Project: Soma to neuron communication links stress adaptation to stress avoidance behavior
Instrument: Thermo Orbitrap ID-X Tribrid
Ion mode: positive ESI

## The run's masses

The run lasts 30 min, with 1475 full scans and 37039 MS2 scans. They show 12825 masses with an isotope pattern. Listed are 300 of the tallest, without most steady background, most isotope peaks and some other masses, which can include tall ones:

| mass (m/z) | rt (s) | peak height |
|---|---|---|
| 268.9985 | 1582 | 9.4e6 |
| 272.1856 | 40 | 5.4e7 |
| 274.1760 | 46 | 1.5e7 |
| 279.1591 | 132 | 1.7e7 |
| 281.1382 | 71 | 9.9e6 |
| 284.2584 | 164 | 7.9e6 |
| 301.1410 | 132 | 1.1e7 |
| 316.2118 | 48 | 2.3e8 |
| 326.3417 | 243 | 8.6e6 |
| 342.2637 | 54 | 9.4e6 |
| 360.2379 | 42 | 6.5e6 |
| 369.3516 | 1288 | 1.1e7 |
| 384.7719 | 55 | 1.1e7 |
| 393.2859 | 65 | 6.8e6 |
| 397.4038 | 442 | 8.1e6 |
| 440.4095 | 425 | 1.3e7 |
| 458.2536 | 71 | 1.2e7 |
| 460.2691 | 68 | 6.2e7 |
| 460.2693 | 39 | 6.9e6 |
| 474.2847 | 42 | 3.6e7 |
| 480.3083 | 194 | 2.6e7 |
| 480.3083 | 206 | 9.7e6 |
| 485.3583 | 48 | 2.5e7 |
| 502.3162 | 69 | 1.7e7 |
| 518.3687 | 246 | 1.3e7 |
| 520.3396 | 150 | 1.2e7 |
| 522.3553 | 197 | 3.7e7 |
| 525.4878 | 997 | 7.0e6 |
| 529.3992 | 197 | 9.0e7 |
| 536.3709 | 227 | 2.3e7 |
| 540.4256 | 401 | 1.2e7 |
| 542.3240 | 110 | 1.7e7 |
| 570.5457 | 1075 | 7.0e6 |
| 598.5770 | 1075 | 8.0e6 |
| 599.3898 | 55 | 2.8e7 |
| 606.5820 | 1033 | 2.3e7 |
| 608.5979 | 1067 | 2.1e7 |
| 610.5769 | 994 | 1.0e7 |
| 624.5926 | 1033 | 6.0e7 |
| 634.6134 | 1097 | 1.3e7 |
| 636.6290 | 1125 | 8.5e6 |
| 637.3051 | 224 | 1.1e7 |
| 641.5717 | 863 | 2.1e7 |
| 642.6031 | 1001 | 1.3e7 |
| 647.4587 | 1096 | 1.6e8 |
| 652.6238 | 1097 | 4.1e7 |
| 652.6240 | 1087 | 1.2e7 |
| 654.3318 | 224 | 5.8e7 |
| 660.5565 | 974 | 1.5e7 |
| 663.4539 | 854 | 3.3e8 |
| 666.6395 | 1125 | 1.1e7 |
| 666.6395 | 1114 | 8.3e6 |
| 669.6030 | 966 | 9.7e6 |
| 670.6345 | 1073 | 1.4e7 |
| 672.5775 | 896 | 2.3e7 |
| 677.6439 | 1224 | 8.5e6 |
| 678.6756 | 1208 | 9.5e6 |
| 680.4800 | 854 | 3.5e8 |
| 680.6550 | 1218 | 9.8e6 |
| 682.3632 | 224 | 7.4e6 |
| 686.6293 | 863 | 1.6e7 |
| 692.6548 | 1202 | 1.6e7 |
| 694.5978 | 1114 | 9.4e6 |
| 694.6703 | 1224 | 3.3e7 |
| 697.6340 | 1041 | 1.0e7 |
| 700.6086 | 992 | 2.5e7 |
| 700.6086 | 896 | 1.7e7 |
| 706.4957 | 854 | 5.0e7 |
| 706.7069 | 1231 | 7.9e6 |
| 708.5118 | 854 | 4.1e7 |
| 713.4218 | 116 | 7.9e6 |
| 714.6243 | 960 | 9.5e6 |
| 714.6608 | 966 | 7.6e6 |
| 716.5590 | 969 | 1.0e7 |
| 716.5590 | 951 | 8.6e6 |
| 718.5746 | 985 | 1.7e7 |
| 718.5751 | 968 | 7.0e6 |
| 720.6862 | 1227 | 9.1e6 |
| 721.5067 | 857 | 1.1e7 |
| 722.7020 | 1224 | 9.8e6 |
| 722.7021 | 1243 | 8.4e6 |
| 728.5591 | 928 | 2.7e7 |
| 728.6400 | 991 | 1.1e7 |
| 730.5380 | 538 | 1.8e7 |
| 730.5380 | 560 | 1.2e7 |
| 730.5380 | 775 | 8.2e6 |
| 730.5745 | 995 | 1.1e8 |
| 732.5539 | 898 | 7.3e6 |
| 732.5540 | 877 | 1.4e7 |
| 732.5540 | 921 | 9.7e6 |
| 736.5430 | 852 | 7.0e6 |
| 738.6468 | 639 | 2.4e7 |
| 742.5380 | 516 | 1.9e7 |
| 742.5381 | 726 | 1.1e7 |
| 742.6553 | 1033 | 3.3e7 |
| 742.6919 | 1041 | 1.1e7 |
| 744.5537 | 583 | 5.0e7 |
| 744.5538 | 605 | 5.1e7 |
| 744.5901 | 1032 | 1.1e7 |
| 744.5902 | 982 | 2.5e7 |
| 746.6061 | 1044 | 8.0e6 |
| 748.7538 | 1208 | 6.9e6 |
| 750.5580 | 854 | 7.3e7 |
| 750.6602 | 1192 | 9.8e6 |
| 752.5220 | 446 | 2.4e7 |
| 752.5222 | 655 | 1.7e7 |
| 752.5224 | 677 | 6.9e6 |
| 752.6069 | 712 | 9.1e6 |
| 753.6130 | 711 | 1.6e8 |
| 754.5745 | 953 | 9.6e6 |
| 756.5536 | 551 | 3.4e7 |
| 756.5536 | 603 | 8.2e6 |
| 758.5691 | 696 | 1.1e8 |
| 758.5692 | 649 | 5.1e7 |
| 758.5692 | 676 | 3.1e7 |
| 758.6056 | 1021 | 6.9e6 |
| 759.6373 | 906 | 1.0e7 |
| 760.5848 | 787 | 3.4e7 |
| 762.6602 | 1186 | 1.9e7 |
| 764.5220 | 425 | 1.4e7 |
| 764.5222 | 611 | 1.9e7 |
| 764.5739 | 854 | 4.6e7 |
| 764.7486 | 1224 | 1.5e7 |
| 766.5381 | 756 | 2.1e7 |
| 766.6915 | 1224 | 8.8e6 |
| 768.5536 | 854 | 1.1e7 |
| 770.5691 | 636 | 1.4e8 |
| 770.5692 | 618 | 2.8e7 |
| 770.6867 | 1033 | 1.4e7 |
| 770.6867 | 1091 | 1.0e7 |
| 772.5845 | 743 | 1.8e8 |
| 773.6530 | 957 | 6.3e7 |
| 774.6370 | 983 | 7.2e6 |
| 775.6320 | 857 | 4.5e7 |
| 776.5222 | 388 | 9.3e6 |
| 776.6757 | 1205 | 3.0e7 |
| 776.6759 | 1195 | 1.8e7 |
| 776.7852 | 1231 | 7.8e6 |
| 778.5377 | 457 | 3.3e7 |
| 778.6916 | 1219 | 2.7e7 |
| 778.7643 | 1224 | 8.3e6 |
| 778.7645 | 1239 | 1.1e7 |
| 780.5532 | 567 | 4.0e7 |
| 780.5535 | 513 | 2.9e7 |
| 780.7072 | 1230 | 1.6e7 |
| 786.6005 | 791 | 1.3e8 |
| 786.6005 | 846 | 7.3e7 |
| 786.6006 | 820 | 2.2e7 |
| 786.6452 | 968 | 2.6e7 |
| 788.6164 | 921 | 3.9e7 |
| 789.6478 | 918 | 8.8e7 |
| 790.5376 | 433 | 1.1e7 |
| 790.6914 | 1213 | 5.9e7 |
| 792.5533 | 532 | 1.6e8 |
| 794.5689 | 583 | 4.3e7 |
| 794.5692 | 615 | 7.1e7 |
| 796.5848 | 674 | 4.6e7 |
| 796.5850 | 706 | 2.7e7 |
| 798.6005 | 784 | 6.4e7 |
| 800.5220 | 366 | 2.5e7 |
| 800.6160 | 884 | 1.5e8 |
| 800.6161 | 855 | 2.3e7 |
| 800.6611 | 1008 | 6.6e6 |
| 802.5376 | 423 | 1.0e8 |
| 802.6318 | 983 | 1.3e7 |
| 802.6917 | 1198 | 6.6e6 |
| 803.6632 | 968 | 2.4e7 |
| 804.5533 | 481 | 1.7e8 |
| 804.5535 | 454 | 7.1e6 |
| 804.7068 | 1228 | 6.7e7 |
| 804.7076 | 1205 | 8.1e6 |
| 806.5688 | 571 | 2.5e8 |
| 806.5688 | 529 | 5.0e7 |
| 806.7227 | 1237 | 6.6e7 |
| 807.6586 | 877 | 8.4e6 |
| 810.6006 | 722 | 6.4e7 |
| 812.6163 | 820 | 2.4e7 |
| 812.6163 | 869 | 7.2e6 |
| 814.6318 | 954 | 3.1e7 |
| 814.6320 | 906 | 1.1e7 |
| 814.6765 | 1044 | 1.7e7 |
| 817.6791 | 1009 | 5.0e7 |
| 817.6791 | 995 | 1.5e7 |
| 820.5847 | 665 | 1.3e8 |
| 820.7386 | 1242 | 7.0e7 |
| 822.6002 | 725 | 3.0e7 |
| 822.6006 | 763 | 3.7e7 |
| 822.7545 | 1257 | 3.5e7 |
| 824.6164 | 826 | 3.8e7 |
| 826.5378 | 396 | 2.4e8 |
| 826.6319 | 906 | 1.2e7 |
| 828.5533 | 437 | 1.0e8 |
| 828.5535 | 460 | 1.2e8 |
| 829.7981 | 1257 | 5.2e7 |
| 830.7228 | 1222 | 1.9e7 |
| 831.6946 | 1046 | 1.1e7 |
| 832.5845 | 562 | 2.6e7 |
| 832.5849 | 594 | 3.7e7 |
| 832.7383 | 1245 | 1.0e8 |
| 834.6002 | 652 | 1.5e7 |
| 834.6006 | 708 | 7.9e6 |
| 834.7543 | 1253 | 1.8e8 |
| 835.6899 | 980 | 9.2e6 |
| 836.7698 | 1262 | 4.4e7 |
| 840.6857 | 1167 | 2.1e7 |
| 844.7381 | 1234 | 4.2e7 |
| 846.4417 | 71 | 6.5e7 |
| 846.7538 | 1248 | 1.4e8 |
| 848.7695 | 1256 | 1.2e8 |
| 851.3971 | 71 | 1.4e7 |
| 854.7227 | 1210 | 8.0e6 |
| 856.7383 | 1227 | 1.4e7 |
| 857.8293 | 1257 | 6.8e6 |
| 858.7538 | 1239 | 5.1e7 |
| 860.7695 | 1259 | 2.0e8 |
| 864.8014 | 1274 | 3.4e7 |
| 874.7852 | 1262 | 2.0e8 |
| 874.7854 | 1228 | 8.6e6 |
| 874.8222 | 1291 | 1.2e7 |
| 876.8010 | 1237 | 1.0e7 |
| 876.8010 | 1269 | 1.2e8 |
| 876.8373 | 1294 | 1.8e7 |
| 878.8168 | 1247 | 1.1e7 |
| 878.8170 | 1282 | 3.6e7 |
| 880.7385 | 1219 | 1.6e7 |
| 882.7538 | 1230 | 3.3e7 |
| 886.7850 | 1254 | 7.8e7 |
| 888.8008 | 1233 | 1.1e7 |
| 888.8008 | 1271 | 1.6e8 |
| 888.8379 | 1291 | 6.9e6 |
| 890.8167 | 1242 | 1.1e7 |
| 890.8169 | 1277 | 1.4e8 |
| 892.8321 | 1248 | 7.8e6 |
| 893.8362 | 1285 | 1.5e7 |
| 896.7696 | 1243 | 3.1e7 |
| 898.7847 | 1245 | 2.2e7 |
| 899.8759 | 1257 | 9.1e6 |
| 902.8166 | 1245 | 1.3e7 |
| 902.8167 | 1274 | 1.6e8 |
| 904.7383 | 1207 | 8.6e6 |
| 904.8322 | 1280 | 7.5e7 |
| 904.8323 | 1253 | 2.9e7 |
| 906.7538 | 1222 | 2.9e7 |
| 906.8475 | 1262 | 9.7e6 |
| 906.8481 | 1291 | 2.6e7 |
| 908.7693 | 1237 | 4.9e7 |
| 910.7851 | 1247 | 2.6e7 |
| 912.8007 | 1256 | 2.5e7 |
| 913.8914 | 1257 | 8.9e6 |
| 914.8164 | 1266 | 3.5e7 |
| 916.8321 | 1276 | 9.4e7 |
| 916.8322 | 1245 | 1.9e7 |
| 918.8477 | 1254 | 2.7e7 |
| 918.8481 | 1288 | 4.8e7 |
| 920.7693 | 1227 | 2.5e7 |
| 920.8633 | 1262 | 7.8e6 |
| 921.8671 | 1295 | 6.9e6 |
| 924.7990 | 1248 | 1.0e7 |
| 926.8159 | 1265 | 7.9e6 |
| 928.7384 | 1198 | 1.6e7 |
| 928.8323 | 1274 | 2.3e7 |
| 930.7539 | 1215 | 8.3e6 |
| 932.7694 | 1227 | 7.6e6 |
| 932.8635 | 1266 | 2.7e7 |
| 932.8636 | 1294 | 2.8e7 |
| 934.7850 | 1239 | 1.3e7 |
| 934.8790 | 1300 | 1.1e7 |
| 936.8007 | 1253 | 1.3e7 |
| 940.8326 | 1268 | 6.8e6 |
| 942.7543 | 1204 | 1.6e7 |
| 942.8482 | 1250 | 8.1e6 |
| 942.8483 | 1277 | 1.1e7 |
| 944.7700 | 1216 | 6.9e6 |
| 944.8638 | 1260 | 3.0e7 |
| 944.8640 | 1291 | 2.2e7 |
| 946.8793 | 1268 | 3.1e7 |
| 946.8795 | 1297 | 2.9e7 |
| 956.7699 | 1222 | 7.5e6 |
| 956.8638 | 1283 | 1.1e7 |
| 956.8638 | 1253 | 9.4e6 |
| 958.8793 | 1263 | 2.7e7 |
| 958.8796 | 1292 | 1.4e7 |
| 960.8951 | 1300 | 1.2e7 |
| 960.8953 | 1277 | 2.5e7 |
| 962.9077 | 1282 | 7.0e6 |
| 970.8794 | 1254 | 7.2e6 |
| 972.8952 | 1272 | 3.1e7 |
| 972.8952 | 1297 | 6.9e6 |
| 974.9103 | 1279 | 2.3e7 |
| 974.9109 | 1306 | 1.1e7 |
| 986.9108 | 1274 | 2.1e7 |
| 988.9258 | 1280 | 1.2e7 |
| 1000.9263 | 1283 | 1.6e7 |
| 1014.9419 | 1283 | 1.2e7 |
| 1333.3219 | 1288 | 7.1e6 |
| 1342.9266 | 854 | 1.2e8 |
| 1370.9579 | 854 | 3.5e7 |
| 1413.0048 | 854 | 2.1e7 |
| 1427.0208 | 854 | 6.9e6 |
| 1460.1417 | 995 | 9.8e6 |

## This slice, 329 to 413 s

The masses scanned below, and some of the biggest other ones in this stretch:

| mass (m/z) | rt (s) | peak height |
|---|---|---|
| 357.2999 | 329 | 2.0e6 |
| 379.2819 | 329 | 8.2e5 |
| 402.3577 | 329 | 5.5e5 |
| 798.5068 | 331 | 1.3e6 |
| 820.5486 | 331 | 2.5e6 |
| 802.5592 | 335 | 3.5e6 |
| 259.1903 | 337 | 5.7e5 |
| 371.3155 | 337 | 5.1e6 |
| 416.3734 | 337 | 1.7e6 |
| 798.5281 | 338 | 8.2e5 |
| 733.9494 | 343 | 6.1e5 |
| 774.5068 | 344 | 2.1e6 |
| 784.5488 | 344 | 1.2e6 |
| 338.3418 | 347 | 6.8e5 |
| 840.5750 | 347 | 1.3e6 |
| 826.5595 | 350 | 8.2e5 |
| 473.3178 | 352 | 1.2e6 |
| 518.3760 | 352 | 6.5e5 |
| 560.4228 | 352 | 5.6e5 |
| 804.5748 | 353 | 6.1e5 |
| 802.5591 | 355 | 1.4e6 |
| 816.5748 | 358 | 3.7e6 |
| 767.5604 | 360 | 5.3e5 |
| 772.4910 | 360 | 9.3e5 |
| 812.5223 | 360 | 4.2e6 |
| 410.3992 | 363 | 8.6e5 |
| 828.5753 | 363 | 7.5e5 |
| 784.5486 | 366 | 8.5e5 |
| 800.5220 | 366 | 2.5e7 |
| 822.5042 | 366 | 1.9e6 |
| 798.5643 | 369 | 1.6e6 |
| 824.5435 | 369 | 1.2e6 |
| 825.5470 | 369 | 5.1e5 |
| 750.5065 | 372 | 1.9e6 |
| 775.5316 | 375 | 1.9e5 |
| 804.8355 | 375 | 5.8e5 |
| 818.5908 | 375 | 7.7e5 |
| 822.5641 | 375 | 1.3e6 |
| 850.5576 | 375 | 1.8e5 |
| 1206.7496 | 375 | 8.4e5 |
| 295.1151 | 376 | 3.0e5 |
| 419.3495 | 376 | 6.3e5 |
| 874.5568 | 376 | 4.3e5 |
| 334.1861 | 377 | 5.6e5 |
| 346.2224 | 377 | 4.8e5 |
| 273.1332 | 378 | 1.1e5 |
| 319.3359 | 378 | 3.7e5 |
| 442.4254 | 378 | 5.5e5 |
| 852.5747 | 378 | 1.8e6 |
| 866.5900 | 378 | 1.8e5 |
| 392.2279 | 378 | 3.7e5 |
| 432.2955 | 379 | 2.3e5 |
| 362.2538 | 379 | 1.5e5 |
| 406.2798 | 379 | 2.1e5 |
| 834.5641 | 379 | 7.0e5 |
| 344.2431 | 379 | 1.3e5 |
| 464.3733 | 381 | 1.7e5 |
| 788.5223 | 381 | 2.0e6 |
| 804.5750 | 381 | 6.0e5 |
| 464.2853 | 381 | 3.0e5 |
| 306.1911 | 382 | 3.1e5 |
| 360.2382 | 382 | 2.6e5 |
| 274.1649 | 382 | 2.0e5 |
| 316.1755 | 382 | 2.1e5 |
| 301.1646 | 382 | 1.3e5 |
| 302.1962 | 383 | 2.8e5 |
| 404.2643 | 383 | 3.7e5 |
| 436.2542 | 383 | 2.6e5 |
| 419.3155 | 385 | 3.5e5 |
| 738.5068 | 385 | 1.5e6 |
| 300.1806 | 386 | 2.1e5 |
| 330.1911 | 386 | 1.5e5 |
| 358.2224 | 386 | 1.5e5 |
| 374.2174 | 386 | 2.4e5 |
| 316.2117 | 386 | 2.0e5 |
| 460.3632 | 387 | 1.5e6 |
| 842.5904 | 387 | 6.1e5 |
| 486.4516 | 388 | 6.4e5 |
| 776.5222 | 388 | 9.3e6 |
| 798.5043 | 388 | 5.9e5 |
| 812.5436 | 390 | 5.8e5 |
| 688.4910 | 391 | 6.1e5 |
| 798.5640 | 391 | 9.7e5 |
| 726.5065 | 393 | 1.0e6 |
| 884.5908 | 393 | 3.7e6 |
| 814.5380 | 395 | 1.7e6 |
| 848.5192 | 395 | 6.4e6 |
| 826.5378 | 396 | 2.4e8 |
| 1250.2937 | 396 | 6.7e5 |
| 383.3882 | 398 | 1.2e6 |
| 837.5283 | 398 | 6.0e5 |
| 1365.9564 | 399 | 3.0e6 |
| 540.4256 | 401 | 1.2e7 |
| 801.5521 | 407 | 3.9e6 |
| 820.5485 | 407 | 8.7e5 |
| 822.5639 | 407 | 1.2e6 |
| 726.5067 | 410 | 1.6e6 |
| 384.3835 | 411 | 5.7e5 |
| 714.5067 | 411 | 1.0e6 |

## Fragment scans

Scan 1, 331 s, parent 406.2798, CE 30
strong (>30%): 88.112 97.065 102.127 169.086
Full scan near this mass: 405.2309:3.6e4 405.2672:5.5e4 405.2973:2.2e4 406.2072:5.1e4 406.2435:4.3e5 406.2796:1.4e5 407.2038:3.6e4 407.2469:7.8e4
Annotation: Tentative composition C20H40NO7+. Another ion of the same compound would help confirm this. (p = 0.79) The spectrum may be mixed.
Peak assignments: m/z 169.086 C9H13O3+; m/z 102.127 C6H16N+; m/z 97.065 C6H9O+; m/z 88.112 C5H14N+

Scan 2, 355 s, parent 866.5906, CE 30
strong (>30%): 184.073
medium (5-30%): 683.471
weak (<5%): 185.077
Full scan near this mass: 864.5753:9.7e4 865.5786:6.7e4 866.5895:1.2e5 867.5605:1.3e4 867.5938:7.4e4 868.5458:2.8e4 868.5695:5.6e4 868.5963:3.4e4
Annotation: Composition C48H85NO10P+; not identified further. (p = 0.96).
Peak assignments: m/z 184.073 C5H15NO4P+

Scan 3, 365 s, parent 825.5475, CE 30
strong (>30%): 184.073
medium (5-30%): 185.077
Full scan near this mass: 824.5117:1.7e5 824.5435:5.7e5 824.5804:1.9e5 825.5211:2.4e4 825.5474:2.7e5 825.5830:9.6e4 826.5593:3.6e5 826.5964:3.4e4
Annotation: Composition C45H79NO10P+; not identified further. What was isolated is the M+1 isotope of that ion. (p = 0.93)

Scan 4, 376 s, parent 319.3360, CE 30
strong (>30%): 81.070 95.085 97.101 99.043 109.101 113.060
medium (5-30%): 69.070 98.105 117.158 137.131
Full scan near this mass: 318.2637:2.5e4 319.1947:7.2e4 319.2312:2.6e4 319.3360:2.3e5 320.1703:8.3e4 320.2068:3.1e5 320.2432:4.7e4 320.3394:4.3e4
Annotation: Composition C23H43+; not identified further. (p = 0.99).
Peak assignments: m/z 109.101 C8H13+; m/z 97.101 C7H13+; m/z 95.085 C7H11+; m/z 81.070 C6H9+; m/z 69.070 C5H9+

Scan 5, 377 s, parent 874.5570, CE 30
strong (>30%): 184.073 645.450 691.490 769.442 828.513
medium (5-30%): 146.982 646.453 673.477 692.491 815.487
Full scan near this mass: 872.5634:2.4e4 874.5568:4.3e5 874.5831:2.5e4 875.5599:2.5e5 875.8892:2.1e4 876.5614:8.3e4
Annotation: Composition C47H82NNaO10P+; not identified further. Another ion of the same compound would help confirm this. (p = 0.97).
Peak assignments: m/z 828.513 C45H76NNaO9P+ (loss of C2H6O); m/z 645.450 C38H64NO5P+•; m/z 146.982 C2H5NaO4P+

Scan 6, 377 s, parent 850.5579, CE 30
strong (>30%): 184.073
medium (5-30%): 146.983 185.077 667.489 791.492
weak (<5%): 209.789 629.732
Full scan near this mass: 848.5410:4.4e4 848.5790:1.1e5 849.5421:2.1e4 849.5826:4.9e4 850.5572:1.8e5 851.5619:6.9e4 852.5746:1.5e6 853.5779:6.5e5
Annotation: Tentative composition C45H82NNaO10P+. Another ion of the same compound would help confirm this. (p = 0.68)

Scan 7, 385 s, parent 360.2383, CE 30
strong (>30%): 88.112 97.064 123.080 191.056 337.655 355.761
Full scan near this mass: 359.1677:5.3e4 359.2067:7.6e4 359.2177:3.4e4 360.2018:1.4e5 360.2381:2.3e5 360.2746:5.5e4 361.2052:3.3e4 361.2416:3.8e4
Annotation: Tentative composition C18H34NO6+. A better scan would help confirm this. (p = 0.88) The spectrum may be mixed.
Peak assignments: m/z 123.080 C8H11O+; m/z 97.064 C6H9O+; m/z 88.112 C5H14N+

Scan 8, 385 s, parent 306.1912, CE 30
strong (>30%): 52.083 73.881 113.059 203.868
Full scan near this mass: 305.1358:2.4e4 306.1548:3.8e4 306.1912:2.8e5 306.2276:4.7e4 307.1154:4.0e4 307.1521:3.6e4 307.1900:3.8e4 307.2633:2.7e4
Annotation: Composition C14H28NO6+; not identified further. A better scan would help confirm this. Some main peaks are unassigned, so the spectrum may be mixed.

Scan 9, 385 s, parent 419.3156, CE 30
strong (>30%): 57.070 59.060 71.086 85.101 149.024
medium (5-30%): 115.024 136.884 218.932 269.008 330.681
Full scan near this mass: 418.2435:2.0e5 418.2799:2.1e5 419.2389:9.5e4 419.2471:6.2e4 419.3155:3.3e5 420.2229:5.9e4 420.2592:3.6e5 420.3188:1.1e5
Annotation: Tentative formulas, best first: C26H43O4+, score 0.84. Assuming C26H43O4+: fragment formulas: 149.024 C8H5O3+, 85.101 C6H13+, 71.086 C5H11+, 57.070 C4H9+. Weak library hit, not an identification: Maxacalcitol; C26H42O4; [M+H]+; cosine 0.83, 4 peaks. The spectrum may be mixed.

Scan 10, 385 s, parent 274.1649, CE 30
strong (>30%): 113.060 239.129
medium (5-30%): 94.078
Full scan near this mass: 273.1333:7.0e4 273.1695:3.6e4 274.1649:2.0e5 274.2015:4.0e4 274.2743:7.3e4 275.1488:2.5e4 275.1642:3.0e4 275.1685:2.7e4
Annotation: Tentative composition C13H24NO5+.

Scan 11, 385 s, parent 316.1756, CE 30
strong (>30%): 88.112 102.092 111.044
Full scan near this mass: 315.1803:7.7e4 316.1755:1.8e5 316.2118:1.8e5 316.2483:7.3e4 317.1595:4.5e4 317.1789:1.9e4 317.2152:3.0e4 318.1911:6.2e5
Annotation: Tentative composition C15H26NO6+. (p = 0.69) The spectrum may be mixed.
Peak assignments: m/z 111.044 C6H7O2+; m/z 102.092 C5H12NO+; m/z 88.112 C5H14N+

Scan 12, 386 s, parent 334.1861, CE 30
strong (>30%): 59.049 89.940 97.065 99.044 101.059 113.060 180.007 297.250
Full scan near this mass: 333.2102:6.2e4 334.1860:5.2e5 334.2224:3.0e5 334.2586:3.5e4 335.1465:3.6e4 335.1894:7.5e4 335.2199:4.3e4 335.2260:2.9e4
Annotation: Composition C15H28NO7+; not identified further. A better scan would help confirm this. (p = 0.94).
Peak assignments: m/z 113.060 C6H9O2+; m/z 101.059 C5H9O2+; m/z 99.044 C5H7O2+; m/z 97.065 C6H9O+; m/z 59.049 C3H7O+

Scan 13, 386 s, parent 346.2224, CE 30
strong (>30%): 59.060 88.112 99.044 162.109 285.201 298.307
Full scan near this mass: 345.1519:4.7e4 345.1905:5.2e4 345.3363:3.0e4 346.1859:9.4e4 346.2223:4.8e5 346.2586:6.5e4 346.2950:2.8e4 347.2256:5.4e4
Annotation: Composition C17H32NO6+; not identified further. A better scan would help confirm this. Some main peaks are unassigned, so the spectrum may be mixed.

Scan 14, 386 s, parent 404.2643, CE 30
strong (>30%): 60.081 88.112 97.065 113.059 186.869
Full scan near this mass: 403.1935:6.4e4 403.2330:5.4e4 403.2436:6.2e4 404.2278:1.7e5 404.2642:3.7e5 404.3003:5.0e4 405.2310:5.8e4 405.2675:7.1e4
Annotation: Tentative composition C20H38NO7+. (p = 0.85).
Peak assignments: m/z 113.059 C6H9O2+; m/z 97.065 C6H9O+; m/z 88.112 C5H14N+; m/z 60.081 C3H10N+

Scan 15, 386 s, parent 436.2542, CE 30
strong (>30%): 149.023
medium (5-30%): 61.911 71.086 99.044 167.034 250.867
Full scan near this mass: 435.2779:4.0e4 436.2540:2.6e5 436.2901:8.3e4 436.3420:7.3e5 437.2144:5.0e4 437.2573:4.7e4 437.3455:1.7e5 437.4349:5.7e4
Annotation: Small ions: 99.044 C5H7O2+, 71.086 C5H11+. The spectrum may be mixed.

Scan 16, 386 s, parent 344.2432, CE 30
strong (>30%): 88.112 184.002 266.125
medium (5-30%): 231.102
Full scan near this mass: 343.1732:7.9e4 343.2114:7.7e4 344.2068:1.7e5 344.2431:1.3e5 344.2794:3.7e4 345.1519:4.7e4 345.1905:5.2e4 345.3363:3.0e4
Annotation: Tentative composition C18H34NO5+. (p = 0.72) The spectrum may be mixed.
Peak assignments: m/z 88.112 C5H14N+

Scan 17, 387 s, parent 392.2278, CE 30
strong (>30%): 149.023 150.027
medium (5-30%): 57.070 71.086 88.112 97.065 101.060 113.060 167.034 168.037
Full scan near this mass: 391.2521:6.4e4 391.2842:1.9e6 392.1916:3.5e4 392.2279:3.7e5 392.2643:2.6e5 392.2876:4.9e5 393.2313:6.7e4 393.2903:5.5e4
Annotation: Tentative composition C18H34NO8+. Another ion of the same compound would help confirm this. (p = 0.78) The spectrum may be mixed.
Peak assignments: m/z 167.034 C8H7O4+; m/z 149.023 C8H5O3+; m/z 113.060 C6H9O2+; m/z 101.060 C5H9O2+; m/z 97.065 C6H9O+; m/z 88.112 C5H14N+; m/z 71.086 C5H11+; m/z 57.070 C4H9+

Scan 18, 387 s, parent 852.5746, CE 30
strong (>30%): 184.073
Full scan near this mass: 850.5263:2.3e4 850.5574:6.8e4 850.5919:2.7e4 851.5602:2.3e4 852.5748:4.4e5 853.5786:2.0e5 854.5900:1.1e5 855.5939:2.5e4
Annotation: C47H83NO10P+; most likely C47H82NO10P as [M+H]+. No structure assigned. (p = 0.72). Likely class: Glycerophospholipids.
Peak assignments: m/z 184.073 C5H15NO4P+

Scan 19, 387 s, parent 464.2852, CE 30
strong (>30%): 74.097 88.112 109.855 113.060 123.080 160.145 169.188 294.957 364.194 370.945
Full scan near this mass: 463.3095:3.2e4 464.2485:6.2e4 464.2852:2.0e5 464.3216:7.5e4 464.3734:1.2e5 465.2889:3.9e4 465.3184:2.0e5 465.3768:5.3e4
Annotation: Tentative composition C22H42NO9+. Another ion of the same compound would help confirm this. The spectrum may be mixed.

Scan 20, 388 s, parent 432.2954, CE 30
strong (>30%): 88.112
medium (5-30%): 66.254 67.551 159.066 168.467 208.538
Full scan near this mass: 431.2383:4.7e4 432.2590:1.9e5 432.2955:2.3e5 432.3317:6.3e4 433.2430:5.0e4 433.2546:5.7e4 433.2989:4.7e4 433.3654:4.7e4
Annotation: Tentative composition C22H42NO7+. A better scan would help confirm this. (p = 0.71) The spectrum may be mixed.
Peak assignments: m/z 159.066 C7H11O4+; m/z 88.112 C5H14N+

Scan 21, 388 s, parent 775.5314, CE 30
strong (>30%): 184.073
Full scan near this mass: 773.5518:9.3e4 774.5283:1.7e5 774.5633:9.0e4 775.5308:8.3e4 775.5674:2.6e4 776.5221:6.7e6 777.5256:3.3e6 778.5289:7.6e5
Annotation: A weak lead: PS 35:2, C41H76NO10P, [M+H]+. What was isolated is the M+1 isotope of that ion. (p = 0.66)

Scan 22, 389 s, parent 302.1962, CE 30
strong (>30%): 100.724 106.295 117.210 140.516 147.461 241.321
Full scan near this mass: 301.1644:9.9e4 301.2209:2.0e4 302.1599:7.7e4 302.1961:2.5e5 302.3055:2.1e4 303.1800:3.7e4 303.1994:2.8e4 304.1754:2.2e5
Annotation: Tentative composition C15H28NO5+. A better scan would help confirm this. Some main peaks are unassigned, so the spectrum may be mixed.

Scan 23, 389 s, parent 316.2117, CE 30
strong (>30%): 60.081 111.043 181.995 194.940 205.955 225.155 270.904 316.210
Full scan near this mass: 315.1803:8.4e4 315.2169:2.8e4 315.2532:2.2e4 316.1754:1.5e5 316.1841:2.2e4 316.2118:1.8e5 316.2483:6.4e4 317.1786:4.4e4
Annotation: Composition C16H30NO5+; not identified further. A better scan would help confirm this. Some main peaks are unassigned, so the spectrum may be mixed. The spectrum may be mixed.

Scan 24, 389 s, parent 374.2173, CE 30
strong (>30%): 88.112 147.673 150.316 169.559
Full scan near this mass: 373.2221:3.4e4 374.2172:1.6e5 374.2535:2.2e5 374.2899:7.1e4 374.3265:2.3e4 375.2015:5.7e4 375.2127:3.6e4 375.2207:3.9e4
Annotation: Tentative composition C18H32NO7+. A better scan would help confirm this. Some main peaks are unassigned, so the spectrum may be mixed. The spectrum may be mixed.

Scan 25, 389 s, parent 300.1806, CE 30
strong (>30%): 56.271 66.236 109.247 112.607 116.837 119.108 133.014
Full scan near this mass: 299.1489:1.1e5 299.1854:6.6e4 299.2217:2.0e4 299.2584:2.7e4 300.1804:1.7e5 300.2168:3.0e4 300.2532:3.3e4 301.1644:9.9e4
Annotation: Tentative composition C15H26NO5+. A better scan would help confirm this. Some main peaks are unassigned, so the spectrum may be mixed.

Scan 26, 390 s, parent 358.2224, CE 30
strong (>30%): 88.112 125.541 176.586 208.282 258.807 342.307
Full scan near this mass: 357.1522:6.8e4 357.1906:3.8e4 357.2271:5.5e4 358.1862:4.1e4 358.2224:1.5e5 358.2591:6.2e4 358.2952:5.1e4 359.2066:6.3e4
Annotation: Tentative composition C18H32NO6+. Another ion of the same compound would help confirm this. Some main peaks are unassigned, so the spectrum may be mixed. The spectrum may be mixed.

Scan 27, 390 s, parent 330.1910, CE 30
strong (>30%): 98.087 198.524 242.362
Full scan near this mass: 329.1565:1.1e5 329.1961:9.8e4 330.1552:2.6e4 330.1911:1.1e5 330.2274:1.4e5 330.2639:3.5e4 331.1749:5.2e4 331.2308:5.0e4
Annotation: Tentative composition C16H28NO6+. A better scan would help confirm this. Some main peaks are unassigned, so the spectrum may be mixed. The spectrum may be mixed.

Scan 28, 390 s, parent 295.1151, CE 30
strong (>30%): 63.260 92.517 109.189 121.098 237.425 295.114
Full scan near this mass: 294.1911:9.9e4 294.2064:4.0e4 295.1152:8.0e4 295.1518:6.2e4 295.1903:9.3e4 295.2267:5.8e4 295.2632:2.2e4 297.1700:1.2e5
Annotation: Composition C13H20NaO6+; not identified further. Another ion of the same compound would help confirm this. Some main peaks are unassigned, so the spectrum may be mixed. The spectrum may be mixed.

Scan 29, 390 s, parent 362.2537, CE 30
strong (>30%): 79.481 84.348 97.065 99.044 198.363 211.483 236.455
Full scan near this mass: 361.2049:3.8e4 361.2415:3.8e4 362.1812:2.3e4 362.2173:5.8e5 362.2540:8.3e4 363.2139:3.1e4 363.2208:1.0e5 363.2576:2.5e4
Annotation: Tentative composition C18H36NO6+. Some main peaks are unassigned, so the spectrum may be mixed. The spectrum may be mixed.

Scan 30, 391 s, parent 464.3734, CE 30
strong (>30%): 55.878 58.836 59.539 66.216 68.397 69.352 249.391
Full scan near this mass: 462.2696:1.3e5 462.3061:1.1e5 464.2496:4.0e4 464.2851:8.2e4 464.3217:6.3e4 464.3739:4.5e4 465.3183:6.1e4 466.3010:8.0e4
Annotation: Tentative composition C28H50NO4+. A better scan would help confirm this. Some main peaks are unassigned, so the spectrum may be mixed. The spectrum may be mixed.

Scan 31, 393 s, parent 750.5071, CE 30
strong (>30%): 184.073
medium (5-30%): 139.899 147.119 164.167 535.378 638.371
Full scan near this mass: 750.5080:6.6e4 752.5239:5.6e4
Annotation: PC 34:6, C42H72NO8P, [M+H]+; phosphatidylcholine by its class-specific fragments. Only the total of carbons and double bonds is known.
Peak assignments: m/z 184.073 C5H15NO4P+

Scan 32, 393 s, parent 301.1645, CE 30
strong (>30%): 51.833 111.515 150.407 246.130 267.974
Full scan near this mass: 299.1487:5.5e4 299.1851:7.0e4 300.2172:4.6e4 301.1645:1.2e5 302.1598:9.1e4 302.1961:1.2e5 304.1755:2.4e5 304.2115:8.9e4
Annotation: Composition C15H25O6+; not identified further. Another ion of the same compound would help confirm this. Some main peaks are unassigned, so the spectrum may be mixed.

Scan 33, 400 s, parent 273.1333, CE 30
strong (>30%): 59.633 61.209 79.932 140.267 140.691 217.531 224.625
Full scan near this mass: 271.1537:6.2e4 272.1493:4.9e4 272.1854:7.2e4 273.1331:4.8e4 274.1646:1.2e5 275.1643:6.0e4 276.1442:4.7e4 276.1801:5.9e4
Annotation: Tentative composition C13H21O6+. Another ion of the same compound would help confirm this. Some main peaks are unassigned, so the spectrum may be mixed.

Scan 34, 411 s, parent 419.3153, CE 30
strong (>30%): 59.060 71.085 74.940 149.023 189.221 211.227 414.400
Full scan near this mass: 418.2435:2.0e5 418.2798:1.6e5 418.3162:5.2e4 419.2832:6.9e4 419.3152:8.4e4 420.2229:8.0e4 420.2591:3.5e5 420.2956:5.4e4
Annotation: Composition C26H43O4+; not identified further. A better scan would help confirm this. Some main peaks are unassigned, so the spectrum may be mixed. The spectrum may be mixed.

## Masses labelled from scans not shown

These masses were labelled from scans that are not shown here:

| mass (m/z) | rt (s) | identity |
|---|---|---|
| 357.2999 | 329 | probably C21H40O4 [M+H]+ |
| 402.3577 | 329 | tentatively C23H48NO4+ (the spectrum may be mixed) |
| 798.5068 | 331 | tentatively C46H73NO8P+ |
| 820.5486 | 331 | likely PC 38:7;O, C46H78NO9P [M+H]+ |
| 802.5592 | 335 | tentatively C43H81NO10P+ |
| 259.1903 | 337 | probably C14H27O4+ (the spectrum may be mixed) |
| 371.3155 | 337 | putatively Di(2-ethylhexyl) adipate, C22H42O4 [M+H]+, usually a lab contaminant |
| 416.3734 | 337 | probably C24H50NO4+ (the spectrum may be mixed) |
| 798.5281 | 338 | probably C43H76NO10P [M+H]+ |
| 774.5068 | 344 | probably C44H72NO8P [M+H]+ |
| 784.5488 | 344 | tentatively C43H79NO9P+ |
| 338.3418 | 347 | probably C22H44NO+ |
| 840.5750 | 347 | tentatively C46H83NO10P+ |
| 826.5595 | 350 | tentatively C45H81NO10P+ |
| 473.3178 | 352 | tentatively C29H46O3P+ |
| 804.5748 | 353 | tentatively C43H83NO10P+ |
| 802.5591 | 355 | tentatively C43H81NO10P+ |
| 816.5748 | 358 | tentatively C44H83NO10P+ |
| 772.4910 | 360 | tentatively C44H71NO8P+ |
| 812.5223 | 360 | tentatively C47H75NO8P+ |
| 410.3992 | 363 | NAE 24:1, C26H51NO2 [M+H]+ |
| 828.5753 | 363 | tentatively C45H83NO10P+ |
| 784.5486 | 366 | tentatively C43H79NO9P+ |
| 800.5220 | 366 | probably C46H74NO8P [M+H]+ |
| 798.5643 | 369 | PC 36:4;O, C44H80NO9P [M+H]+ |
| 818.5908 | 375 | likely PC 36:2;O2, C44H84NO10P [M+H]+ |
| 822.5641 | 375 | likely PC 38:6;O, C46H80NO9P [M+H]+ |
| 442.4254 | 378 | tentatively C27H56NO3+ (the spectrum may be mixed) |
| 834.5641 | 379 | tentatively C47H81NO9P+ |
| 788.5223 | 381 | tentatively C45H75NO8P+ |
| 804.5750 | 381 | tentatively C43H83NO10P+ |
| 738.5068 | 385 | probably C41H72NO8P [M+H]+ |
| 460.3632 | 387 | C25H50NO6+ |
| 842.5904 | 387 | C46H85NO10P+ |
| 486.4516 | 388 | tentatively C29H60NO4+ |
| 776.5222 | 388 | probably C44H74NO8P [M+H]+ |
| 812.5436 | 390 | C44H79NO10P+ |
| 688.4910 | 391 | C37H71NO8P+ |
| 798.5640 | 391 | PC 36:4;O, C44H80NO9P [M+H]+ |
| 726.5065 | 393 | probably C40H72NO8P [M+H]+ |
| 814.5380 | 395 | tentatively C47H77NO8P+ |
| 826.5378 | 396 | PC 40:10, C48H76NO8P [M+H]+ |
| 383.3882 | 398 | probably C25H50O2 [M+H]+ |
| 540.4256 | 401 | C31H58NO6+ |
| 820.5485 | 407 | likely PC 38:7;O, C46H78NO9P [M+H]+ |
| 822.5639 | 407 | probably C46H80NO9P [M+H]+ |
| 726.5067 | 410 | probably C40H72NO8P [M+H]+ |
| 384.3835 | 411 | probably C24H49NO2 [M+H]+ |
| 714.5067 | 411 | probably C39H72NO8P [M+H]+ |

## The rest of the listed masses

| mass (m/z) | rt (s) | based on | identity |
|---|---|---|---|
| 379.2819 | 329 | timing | probably [M+Na]+ of the molecule that gives 357.2999 (C21H40O4) |
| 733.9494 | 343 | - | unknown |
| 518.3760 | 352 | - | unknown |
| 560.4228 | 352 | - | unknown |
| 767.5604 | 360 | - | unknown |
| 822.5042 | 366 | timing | probably [M+Na]+ of the molecule that gives 800.5220 (C46H74NO8P) |
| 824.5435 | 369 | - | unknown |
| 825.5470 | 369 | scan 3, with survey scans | probably an isotope peak of 824.5435 |
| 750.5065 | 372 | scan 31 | PC 34:6, C42H72NO8P [M+H]+ |
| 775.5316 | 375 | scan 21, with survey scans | probably an isotope peak of 774.5280 |
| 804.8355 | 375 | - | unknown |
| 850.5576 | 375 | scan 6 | tentatively C45H82NNaO10P+ |
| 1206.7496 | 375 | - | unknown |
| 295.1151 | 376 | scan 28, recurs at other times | probably C13H20NaO6+ (the spectrum may be mixed) (perhaps background, or a peak's tail) |
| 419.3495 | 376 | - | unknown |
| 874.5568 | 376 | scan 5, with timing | probably [M+Na]+ of the molecule that gives 852.5747 (C47H82NO10P) |
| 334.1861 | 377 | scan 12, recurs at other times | probably C15H28NO7+ (perhaps background, or a peak's tail) |
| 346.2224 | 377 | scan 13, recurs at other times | probably C17H32NO6+ (the spectrum may be mixed) (perhaps background, or a peak's tail) |
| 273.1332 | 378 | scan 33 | tentatively C13H21O6+ (the spectrum may be mixed) |
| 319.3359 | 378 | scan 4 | C23H43+ |
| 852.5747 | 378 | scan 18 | probably C47H82NO10P [M+H]+ |
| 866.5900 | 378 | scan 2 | C48H85NO10P+ |
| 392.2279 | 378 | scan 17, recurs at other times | tentatively C18H34NO8+ (the spectrum may be mixed) (perhaps background, or a peak's tail) |
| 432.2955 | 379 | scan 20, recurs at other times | tentatively C22H42NO7+ (the spectrum may be mixed) (perhaps background, or a peak's tail) |
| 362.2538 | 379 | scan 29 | tentatively C18H36NO6+ (the spectrum may be mixed) |
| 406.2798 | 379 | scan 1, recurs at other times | tentatively C20H40NO7+ (the spectrum may be mixed) (perhaps background, or a peak's tail) |
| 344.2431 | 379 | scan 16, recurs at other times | tentatively C18H34NO5+ (the spectrum may be mixed) (perhaps background, or a peak's tail) |
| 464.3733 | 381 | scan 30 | tentatively C28H50NO4+ (the spectrum may be mixed) |
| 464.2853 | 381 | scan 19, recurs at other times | tentatively C22H42NO9+ (the spectrum may be mixed) (perhaps background, or a peak's tail) |
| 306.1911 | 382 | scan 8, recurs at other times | probably C14H28NO6+ (the spectrum may be mixed) (perhaps background, or a peak's tail) |
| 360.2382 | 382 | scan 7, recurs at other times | tentatively C18H34NO6+ (the spectrum may be mixed) (perhaps background, or a peak's tail) |
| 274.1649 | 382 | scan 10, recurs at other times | tentatively C13H24NO5+ (perhaps background, or a peak's tail) |
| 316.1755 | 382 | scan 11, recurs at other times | tentatively C15H26NO6+ (the spectrum may be mixed) (perhaps background, or a peak's tail) |
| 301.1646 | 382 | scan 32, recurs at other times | probably C15H25O6+ (the spectrum may be mixed) (perhaps background, or a peak's tail) |
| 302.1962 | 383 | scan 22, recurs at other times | tentatively C15H28NO5+ (the spectrum may be mixed) (perhaps background, or a peak's tail) |
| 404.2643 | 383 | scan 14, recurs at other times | tentatively C20H38NO7+ (perhaps background, or a peak's tail) |
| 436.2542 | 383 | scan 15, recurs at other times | unknown (perhaps background, or a peak's tail) |
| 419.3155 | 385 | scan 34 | probably C26H43O4+ (the spectrum may be mixed) |
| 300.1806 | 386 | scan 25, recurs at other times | tentatively C15H26NO5+ (the spectrum may be mixed) (perhaps background, or a peak's tail) |
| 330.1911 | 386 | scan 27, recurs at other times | tentatively C16H28NO6+ (the spectrum may be mixed) (perhaps background, or a peak's tail) |
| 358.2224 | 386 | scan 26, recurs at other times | tentatively C18H32NO6+ (the spectrum may be mixed) (perhaps background, or a peak's tail) |
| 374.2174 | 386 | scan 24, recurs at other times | tentatively C18H32NO7+ (the spectrum may be mixed) (perhaps background, or a peak's tail) |
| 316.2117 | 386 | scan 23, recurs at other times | probably C16H30NO5+ (the spectrum may be mixed) (perhaps background, or a peak's tail) |
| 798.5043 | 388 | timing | probably [M+Na]+ of the molecule that gives 776.5222 (C44H74NO8P) |
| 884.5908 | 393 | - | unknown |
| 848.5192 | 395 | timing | probably [M+Na]+ of the molecule that gives 826.5378 (PC 40:10) |
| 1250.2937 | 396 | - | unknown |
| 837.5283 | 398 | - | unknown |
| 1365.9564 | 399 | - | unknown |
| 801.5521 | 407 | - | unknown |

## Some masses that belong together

- At 329 s, 2 masses probably come from one molecule, C21H40O4: 357.2999 [M+H]+ and 379.2819 [M+Na]+.
- At 366 s, 2 masses probably come from one molecule, C46H74NO8P: 800.5220 [M+H]+ and 822.5042 [M+Na]+.
- At 378 s, 2 masses probably come from one molecule, C47H82NO10P: 852.5747 [M+H]+ and 874.5568 [M+Na]+.
- At 388 s, 2 masses probably come from one molecule, C44H74NO8P: 776.5222 [M+H]+ and 798.5043 [M+Na]+.
- At 396 s, 2 masses probably come from one molecule, PC 40:10 (C48H76NO8P): 826.5378 [M+H]+ and 848.5192 [M+Na]+.